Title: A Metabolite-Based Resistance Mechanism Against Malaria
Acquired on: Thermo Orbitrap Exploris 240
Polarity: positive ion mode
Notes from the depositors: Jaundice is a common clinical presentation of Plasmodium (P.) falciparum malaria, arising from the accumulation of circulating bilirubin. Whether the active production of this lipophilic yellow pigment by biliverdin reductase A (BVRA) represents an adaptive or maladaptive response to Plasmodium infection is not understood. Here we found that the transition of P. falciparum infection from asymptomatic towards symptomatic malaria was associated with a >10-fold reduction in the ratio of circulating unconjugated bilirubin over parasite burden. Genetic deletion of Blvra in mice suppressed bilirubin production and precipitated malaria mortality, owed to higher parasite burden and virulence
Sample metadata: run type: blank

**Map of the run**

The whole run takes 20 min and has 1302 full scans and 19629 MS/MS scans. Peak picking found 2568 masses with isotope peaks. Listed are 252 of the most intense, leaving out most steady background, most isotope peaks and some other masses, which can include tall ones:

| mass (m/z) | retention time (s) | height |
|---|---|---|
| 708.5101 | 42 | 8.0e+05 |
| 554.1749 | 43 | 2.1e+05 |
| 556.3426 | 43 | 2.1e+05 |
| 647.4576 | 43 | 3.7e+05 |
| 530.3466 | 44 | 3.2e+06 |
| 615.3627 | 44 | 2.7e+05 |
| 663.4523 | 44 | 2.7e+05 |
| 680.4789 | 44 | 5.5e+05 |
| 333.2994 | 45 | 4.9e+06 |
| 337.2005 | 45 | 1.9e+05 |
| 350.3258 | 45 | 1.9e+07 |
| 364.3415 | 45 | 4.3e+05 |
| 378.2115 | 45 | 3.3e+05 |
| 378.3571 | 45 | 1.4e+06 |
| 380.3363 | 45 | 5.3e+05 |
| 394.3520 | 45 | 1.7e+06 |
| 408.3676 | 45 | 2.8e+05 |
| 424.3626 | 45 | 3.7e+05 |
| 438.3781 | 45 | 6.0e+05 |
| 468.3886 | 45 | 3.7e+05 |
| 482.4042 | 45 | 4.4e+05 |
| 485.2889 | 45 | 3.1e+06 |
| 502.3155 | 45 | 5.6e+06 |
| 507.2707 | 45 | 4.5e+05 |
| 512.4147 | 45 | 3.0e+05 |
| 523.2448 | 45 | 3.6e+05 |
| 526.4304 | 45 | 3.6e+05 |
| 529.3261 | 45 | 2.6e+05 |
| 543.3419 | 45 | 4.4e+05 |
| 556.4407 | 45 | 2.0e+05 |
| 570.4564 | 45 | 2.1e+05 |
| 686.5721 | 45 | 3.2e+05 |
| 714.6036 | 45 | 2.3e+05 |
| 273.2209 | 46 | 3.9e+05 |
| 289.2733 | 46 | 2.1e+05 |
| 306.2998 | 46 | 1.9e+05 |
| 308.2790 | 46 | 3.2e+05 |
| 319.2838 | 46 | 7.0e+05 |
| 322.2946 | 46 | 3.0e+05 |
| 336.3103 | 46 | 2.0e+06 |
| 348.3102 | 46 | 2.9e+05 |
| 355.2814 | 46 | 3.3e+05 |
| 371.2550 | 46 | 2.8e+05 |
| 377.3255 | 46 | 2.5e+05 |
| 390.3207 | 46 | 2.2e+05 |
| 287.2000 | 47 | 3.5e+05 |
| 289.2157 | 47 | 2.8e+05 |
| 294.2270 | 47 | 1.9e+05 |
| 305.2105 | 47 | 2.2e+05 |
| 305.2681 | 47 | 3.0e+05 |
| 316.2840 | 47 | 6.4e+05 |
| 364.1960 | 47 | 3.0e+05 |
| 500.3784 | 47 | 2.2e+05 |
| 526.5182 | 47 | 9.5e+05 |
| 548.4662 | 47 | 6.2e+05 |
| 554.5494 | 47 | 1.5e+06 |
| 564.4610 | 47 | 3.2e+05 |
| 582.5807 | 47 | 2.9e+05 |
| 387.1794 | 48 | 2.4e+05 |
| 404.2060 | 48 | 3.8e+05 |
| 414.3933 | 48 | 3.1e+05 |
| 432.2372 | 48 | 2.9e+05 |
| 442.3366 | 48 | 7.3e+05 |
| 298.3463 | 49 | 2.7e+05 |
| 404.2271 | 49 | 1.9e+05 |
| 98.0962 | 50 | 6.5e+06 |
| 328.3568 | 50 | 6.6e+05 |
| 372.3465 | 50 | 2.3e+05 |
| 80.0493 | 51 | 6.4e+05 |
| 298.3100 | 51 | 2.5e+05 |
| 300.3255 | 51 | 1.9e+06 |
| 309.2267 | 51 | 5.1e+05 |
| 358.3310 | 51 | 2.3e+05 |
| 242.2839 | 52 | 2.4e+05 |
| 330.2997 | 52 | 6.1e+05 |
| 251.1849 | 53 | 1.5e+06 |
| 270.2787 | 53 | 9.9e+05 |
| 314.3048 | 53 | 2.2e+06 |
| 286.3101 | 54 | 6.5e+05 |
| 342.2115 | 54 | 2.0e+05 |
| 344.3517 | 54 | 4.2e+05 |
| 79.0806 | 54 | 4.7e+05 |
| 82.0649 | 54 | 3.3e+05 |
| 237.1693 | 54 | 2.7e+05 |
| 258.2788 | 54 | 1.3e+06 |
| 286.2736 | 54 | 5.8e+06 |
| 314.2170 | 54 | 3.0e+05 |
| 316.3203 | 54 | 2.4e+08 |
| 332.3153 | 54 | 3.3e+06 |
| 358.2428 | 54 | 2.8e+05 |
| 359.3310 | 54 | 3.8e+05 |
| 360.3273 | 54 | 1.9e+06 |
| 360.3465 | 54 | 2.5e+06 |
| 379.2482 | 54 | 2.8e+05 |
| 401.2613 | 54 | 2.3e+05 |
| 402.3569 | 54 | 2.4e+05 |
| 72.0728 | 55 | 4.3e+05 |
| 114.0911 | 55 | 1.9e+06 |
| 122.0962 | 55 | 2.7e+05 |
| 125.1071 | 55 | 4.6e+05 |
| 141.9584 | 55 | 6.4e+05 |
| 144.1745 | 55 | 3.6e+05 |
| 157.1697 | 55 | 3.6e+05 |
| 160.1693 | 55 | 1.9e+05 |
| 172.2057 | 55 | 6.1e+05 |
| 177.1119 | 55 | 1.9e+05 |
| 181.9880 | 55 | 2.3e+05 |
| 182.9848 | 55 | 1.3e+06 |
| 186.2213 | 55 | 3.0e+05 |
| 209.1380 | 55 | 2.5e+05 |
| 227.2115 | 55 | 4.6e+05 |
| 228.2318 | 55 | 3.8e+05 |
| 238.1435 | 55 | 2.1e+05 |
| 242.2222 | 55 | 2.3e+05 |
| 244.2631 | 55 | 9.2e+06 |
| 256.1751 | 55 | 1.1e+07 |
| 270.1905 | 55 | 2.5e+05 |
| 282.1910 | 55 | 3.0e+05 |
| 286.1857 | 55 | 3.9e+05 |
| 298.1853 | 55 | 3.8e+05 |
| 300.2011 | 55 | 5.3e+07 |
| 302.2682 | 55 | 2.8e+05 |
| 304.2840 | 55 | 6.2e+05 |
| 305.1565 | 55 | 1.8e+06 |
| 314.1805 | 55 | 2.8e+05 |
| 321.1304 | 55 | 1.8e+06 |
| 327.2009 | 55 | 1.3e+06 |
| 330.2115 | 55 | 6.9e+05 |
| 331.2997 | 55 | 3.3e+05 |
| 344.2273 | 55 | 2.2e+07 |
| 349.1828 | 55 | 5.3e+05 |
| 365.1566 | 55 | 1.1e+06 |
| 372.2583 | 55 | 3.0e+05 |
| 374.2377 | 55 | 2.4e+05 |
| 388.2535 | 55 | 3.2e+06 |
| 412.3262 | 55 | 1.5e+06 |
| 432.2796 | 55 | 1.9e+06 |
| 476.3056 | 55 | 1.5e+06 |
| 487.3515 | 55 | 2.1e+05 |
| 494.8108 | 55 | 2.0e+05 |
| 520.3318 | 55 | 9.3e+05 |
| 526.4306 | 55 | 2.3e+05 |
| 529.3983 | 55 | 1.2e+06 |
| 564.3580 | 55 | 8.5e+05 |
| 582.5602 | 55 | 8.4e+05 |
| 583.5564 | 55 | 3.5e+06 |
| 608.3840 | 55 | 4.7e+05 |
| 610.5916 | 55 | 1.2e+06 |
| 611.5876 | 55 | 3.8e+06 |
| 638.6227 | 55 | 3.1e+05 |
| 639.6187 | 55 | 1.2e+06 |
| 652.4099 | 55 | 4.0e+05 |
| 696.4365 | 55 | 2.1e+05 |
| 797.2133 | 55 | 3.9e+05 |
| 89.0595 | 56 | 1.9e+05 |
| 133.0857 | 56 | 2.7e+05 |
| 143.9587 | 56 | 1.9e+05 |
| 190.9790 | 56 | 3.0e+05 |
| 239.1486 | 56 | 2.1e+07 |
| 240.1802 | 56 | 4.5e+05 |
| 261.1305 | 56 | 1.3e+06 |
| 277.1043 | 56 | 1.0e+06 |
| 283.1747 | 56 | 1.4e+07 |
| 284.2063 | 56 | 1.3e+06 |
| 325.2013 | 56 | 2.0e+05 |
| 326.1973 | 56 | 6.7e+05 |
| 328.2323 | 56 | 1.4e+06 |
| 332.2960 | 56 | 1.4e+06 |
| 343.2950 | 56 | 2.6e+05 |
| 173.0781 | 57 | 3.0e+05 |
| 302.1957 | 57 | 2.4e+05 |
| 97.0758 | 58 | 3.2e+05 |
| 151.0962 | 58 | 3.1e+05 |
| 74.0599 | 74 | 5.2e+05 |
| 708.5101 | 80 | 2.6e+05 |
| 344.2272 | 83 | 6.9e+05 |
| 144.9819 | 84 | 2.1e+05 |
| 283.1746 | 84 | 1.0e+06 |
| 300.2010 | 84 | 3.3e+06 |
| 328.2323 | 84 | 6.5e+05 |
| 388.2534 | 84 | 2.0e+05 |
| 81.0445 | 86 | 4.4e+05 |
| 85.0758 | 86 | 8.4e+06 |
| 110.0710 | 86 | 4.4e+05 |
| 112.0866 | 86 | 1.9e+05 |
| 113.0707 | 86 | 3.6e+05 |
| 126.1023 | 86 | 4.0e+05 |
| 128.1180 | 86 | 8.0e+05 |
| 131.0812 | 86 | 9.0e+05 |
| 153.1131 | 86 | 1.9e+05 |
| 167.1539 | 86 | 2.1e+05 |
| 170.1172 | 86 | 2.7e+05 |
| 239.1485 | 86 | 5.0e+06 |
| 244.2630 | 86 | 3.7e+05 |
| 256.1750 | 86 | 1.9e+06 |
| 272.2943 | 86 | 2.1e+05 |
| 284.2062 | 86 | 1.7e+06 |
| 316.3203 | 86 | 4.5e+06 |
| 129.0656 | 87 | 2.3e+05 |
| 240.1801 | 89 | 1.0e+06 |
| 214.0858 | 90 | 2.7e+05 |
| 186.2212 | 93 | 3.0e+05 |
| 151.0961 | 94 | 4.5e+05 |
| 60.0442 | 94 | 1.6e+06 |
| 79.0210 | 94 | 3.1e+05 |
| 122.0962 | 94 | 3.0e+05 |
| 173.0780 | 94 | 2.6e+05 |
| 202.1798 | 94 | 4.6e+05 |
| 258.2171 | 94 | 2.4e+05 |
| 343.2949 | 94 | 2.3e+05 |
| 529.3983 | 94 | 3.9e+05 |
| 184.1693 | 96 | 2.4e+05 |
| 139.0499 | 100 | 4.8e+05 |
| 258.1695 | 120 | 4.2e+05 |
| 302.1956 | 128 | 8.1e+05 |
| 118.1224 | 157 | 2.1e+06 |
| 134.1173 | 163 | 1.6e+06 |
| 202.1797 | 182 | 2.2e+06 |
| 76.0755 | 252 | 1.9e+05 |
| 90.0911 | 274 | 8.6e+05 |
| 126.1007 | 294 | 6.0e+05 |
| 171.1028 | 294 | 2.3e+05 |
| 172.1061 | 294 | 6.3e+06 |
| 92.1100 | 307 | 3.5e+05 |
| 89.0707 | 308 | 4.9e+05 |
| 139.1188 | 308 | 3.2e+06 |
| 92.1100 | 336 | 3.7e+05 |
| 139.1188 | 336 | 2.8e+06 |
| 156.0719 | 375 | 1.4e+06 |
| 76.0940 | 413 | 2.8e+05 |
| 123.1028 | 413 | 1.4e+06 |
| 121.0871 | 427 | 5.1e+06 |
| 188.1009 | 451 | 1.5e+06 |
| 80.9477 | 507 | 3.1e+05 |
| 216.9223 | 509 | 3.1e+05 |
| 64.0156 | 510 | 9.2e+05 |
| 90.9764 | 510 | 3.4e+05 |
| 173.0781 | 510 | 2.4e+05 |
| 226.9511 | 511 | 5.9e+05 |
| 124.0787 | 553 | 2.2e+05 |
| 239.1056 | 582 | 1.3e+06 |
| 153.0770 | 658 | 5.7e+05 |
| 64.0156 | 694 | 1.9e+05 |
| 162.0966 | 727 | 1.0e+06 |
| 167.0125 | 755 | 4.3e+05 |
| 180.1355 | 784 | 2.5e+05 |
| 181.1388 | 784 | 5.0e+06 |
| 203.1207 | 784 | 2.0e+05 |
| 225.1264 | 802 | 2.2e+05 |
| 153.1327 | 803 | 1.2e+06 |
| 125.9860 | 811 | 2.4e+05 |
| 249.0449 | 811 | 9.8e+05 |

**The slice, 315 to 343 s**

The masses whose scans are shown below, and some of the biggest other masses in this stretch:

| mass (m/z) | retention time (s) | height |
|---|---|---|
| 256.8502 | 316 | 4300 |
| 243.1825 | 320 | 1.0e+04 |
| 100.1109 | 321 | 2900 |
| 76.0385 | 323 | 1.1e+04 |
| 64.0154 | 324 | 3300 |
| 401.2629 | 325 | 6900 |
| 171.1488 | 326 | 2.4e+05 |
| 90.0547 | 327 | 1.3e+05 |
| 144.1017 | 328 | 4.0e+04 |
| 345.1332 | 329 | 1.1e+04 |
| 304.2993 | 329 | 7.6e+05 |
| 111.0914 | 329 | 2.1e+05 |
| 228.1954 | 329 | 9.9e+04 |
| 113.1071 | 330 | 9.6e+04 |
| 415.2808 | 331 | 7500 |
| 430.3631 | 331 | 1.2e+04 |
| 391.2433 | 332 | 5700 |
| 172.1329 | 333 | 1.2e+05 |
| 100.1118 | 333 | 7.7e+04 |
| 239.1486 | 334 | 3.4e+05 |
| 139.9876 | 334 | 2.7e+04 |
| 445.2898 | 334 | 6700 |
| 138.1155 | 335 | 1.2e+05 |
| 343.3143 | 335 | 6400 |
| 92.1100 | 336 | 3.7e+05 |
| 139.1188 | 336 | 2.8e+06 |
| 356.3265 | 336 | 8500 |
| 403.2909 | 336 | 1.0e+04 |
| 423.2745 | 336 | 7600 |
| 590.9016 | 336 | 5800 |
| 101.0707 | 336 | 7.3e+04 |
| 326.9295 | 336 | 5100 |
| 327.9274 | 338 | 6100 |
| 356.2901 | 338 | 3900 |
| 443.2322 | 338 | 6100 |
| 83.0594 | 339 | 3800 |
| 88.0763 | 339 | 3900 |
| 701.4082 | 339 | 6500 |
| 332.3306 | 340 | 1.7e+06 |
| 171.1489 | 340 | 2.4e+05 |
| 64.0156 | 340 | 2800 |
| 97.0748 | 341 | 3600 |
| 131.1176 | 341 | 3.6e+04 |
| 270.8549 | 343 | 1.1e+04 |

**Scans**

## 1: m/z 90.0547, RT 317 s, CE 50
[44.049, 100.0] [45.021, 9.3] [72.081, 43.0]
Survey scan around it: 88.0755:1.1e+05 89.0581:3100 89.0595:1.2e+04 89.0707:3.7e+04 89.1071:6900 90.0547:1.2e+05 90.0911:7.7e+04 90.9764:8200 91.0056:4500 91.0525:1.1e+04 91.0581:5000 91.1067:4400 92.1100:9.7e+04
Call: Composition C3H8NO2+; not identified further. (p = 1.00).
Structure candidates for C3H7NO2 [M+H]+, most likely first: Alanine, CC(N)C(=O)O (9%); Sarcosine, CNCC(=O)O (4%); beta-Alanine, NCCC(=O)O (4%); not listed (83%)
Annotated peaks: 44.049 C2H6N+ (CH2O2 lost)

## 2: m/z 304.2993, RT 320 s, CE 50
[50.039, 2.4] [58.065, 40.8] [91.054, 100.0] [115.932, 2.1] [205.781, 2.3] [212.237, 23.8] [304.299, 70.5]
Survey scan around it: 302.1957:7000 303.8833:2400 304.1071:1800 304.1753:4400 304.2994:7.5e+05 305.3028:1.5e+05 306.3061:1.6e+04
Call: Composition C21H38N+; not identified further. (p = 1.00). Likely class: Benzene and substituted derivatives.
Annotated peaks: 58.065 C3H8N+; 91.054 C7H7+; 212.237 C14H30N+ (C7H8 lost); 304.299 C21H38N+ precursor

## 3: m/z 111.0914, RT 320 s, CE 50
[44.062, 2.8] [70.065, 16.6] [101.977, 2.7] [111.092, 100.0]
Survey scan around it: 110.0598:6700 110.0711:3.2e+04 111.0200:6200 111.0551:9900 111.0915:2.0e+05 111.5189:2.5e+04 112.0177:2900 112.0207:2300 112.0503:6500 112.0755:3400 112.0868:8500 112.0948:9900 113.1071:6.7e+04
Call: Composition C6H11N2+; not identified further. (p = 0.98).
Annotated peaks: 70.065 C4H8N+ (C2H3N lost); 111.092 C6H11N2+ precursor

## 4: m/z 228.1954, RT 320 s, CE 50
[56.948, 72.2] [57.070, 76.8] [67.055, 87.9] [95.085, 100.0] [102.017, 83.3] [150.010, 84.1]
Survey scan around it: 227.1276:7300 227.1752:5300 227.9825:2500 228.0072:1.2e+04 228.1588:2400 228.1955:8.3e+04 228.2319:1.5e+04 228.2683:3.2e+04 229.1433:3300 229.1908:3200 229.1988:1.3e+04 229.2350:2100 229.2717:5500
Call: Composition C13H26NO2+; not identified further. (p = 0.99).
Structure candidates for C13H22O2 [M+NH4]+, most likely first: Bornyl propanoate, CCC(=O)OC1CC2CCC1(C)C2(C)C (16%); not listed (84%)
Annotated peaks: 57.070 C4H9+; 67.055 C5H7+; 95.085 C7H11+

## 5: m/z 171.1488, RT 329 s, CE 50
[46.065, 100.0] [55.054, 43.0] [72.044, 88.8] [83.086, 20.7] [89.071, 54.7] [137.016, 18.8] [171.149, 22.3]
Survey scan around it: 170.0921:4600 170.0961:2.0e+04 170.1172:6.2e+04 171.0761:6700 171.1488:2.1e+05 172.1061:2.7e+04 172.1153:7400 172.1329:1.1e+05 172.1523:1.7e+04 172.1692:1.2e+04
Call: Best structure, with high confidence: 3-Cyclohexyl-1,1-dimethylurea, CN(C)C(=O)NC1CCCCC1 (C9H18N2O, [M+H]+). (p = 0.92). Likely class: Organic carbonic acids and derivatives.
Structure candidates for C9H18N2O [M+H]+, most likely first: 3-Cyclohexyl-1,1-dimethylurea, CN(C)C(=O)NC1CCCCC1 (92%); not listed (8%)
Annotated peaks: 46.065 C2H8N+; 55.054 C4H7+; 72.044 C3H6NO+ (C6H13N lost); 83.086 C6H11+ (*C1CCCCC1); 89.071 C3H9N2O+ (C6H10 lost); 171.149 C9H19N2O+ precursor

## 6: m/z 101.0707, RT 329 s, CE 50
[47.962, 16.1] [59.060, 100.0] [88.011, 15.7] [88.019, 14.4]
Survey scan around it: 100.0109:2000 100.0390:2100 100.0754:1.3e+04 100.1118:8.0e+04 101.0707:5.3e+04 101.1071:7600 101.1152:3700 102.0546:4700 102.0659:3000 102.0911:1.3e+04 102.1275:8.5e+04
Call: Composition C4H9N2O+; not identified further. (p = 0.90).
Annotated peaks: 59.060 C2H7N2+ (C2H2O lost)

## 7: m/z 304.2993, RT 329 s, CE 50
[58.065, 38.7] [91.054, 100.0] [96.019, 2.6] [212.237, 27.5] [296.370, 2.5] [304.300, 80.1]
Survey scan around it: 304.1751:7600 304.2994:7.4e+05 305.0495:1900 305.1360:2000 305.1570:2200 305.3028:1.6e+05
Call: Composition C21H38N+; not identified further. (p = 1.00). Likely class: Benzene and substituted derivatives.
Annotated peaks: 58.065 C3H8N+; 91.054 C7H7+; 212.237 C14H30N+ (C7H8 lost); 304.300 C21H38N+ precursor

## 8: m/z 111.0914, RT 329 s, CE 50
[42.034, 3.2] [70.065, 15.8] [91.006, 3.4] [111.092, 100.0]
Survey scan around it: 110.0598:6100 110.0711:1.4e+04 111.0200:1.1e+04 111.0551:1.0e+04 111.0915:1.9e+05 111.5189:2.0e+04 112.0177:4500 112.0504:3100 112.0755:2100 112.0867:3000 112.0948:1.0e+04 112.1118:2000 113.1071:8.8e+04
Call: Composition C6H11N2+; not identified further. (p = 0.99).
Annotated peaks: 42.034 C2H4N+ (C4H7N lost); 70.065 C4H8N+ (C2H3N lost); 111.092 C6H11N2+ precursor

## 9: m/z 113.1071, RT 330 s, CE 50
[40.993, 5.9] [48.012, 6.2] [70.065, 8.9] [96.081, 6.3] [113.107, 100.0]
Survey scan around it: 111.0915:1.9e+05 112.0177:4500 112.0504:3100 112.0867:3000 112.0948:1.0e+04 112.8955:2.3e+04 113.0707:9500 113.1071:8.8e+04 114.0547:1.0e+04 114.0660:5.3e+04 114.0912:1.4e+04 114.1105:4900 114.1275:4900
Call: Composition C6H13N2+; not identified further. (p = 0.99).
Annotated peaks: 70.065 C4H8N+ (C2H5N lost); 96.081 C6H10N+ (NH3 lost); 113.107 C6H13N2+ precursor

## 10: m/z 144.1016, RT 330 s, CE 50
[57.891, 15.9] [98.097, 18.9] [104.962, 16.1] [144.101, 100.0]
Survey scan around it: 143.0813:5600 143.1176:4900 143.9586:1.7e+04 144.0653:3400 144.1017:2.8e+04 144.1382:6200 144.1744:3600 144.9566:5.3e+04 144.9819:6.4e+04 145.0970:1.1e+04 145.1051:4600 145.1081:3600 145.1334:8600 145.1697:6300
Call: Composition C7H14NO2+; not identified further. The spectrum may be mixed.

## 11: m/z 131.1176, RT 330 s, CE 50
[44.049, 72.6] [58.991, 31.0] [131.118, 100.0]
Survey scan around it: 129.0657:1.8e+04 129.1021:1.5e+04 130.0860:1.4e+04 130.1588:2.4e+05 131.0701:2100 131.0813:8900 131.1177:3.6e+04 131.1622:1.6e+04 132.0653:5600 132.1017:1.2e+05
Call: Composition C6H15N2O+; not identified further. This ion alone may not settle the call. (p = 0.98).
Annotated peaks: 44.049 C2H6N+ (C4H9NO lost); 131.118 C6H15N2O+ precursor

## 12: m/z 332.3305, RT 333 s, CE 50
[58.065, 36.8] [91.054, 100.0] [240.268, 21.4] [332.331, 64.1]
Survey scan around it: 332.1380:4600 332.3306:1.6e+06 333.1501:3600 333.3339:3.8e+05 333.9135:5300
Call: Benzyl-dimethyl-tetradecylammonium, CCCCCCCCCCCCCC[N+](C)(C)Cc1ccccc1 or a close isomer (C23H42N, [M]+). (p = 0.96). Likely class: Benzene and substituted derivatives.
Annotated peaks: 58.065 C3H8N+; 91.054 C7H7+; 240.268 C16H34N+ (C7H8 lost); 332.331 C23H42N+ precursor

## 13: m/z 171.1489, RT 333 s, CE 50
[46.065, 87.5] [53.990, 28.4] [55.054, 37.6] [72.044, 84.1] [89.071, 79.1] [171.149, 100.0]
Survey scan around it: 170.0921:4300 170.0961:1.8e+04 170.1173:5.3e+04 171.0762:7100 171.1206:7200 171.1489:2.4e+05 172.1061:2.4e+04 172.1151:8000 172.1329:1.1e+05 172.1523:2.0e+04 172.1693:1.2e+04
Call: Best structure, with high confidence: 3-Cyclohexyl-1,1-dimethylurea, CN(C)C(=O)NC1CCCCC1 (C9H18N2O, [M+H]+). (p = 0.91). Likely class: Organic carbonic acids and derivatives.
Structure candidates for C9H18N2O [M+H]+, most likely first: 3-Cyclohexyl-1,1-dimethylurea, CN(C)C(=O)NC1CCCCC1 (91%); not listed (9%)
Annotated peaks: 46.065 C2H8N+; 55.054 C4H7+; 72.044 C3H6NO+ (C6H13N lost); 89.071 C3H9N2O+ (C6H10 lost); 171.149 C9H19N2O+ precursor

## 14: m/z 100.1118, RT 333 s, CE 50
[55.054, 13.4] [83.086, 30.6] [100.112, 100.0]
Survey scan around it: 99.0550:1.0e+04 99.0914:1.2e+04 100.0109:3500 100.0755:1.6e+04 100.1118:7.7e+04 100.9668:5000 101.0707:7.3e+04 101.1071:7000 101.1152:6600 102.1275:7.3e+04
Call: Composition C6H14N+; not identified further. (p = 1.00).
Annotated peaks: 55.054 C4H7+ (C2H7N lost); 83.086 C6H11+ (NH3 lost); 100.112 C6H14N+ precursor

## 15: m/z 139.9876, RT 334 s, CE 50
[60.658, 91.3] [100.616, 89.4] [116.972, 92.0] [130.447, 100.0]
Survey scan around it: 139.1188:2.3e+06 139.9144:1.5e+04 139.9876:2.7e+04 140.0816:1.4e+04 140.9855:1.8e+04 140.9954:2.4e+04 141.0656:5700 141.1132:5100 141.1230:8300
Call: Likely inorganic or metal-containing ion. A better scan would help confirm this. (p = 0.78) The spectrum may be mixed.

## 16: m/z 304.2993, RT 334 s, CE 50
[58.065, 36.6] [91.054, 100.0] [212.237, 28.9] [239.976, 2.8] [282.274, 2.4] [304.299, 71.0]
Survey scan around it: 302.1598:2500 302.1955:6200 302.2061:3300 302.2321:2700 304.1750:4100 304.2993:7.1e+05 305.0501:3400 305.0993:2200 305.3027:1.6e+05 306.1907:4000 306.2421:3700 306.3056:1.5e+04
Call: Benzododecinium, CCCCCCCCCCCC[N+](C)(C)Cc1ccccc1 or a close isomer (C21H38N, [M]+). (p = 0.97). Likely class: Benzene and substituted derivatives.
Annotated peaks: 58.065 C3H8N+; 91.054 C7H7+; 212.237 C14H30N+ (C7H8 lost); 304.299 C21H38N+ precursor

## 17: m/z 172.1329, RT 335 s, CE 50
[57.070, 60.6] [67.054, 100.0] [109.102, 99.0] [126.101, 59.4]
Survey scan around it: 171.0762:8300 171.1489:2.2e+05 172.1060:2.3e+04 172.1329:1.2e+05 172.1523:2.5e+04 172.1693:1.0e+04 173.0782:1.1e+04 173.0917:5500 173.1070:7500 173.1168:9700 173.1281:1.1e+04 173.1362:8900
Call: Composition C9H18NO2+; not identified further. (p = 1.00).
Annotated peaks: 57.070 C4H9+; 67.054 C5H7+; 109.102 C8H13+ (CH5NO2 lost)

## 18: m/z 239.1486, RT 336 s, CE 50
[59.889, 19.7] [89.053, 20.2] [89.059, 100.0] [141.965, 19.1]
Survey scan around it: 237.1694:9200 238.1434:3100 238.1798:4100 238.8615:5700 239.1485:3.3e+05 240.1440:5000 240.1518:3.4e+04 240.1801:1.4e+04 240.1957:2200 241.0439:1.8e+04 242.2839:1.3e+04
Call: Composition C10H23O6+; not identified further. (p = 0.94).
Structure candidates for C10H22O6 [M+H]+, most likely first: pentaethylene glycol, OCCOCCOCCOCCOCCO (31%); not listed (69%)
Annotated peaks: 89.059 C4H9O2+

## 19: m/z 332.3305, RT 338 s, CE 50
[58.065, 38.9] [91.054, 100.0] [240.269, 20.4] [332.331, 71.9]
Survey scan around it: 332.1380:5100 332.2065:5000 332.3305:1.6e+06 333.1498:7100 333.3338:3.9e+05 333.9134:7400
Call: Benzyl-dimethyl-tetradecylammonium, CCCCCCCCCCCCCC[N+](C)(C)Cc1ccccc1 or a close isomer (C23H42N, [M]+). (p = 0.96). Likely class: Benzene and substituted derivatives.
Annotated peaks: 58.065 C3H8N+; 91.054 C7H7+; 240.269 C16H34N+ (C7H8 lost); 332.331 C23H42N+ precursor

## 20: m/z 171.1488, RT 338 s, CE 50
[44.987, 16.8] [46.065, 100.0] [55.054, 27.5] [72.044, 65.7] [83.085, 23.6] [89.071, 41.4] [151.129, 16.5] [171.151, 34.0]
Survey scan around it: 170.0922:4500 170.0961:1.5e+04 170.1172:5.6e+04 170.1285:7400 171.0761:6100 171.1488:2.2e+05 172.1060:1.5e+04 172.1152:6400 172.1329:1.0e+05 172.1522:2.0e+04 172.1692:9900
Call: Best structure, with high confidence: 3-Cyclohexyl-1,1-dimethylurea, CN(C)C(=O)NC1CCCCC1 (C9H18N2O, [M+H]+). (p = 0.92). Likely class: Organic carbonic acids and derivatives.
Structure candidates for C9H18N2O [M+H]+, most likely first: 3-Cyclohexyl-1,1-dimethylurea, CN(C)C(=O)NC1CCCCC1 (92%); not listed (8%)
Annotated peaks: 46.065 C2H8N+; 55.054 C4H7+; 72.044 C3H6NO+ (C6H13N lost); 83.085 C6H11+ (*C1CCCCC1); 89.071 C3H9N2O+ (C6H10 lost); 171.151 C9H19N2O+ precursor

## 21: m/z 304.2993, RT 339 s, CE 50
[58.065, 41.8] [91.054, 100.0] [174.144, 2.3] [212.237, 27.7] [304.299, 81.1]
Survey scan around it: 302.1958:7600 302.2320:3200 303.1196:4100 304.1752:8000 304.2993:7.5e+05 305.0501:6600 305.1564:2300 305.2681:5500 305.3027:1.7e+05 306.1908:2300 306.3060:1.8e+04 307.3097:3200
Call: Benzododecinium, CCCCCCCCCCCC[N+](C)(C)Cc1ccccc1 or a close isomer (C21H38N, [M]+). (p = 0.97). Likely class: Benzene and substituted derivatives.
Annotated peaks: 58.065 C3H8N+; 91.054 C7H7+; 212.237 C14H30N+ (C7H8 lost); 304.299 C21H38N+ precursor

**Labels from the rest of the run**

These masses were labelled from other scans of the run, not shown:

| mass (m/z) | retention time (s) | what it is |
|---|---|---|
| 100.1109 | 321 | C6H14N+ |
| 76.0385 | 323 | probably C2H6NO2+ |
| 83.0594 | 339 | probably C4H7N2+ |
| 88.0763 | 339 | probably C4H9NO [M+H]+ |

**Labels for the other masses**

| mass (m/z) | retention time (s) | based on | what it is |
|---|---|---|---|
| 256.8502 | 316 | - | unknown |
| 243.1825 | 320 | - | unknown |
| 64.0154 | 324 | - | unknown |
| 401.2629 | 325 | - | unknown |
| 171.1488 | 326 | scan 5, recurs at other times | 3-Cyclohexyl-1,1-dimethylurea, C9H18N2O [M+H]+ (perhaps background, or a peak's tail) |
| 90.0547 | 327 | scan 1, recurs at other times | C3H8NO2+ (perhaps background, or a peak's tail) |
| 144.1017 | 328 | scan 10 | probably C7H14NO2+ (the spectrum may be mixed) |
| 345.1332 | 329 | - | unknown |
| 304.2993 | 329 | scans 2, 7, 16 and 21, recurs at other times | Benzododecinium or an isomer, C21H38N [M]+, usually a lab contaminant (perhaps background, or a peak's tail) |
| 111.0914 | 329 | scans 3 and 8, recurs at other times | C6H11N2+ (perhaps background, or a peak's tail) |
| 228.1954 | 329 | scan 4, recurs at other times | C13H26NO2+ (perhaps background, or a peak's tail) |
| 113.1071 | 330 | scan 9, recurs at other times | C6H13N2+ (perhaps background, or a peak's tail) |
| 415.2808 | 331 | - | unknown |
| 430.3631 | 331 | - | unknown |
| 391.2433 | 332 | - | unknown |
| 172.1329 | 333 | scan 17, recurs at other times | C9H18NO2+ (perhaps background, or a peak's tail) |
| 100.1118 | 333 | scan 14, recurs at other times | C6H14N+ (perhaps background, or a peak's tail) |
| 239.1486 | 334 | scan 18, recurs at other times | C10H23O6+ (perhaps background, or a peak's tail) |
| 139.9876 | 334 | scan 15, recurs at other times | probably an inorganic or metal-containing ion (perhaps background, or a peak's tail) |
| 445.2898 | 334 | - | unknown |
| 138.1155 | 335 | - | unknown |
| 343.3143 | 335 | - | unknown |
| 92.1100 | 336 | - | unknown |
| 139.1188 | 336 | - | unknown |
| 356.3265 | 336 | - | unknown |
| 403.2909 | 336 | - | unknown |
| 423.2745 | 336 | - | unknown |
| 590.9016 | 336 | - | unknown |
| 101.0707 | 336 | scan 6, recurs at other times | C4H9N2O+ (perhaps background, or a peak's tail) |
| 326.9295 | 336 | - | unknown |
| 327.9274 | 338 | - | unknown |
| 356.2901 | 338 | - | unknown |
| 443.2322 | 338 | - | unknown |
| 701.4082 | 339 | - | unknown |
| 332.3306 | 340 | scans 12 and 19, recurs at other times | Benzyl-dimethyl-tetradecylammonium or an isomer, C23H42N [M]+, usually a lab contaminant (perhaps background, or a peak's tail) |
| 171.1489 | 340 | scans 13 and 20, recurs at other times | 3-Cyclohexyl-1,1-dimethylurea, C9H18N2O [M+H]+ (perhaps background, or a peak's tail) |
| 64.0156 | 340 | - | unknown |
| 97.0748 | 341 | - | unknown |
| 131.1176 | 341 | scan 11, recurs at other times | probably C6H15N2O+ (perhaps background, or a peak's tail) |
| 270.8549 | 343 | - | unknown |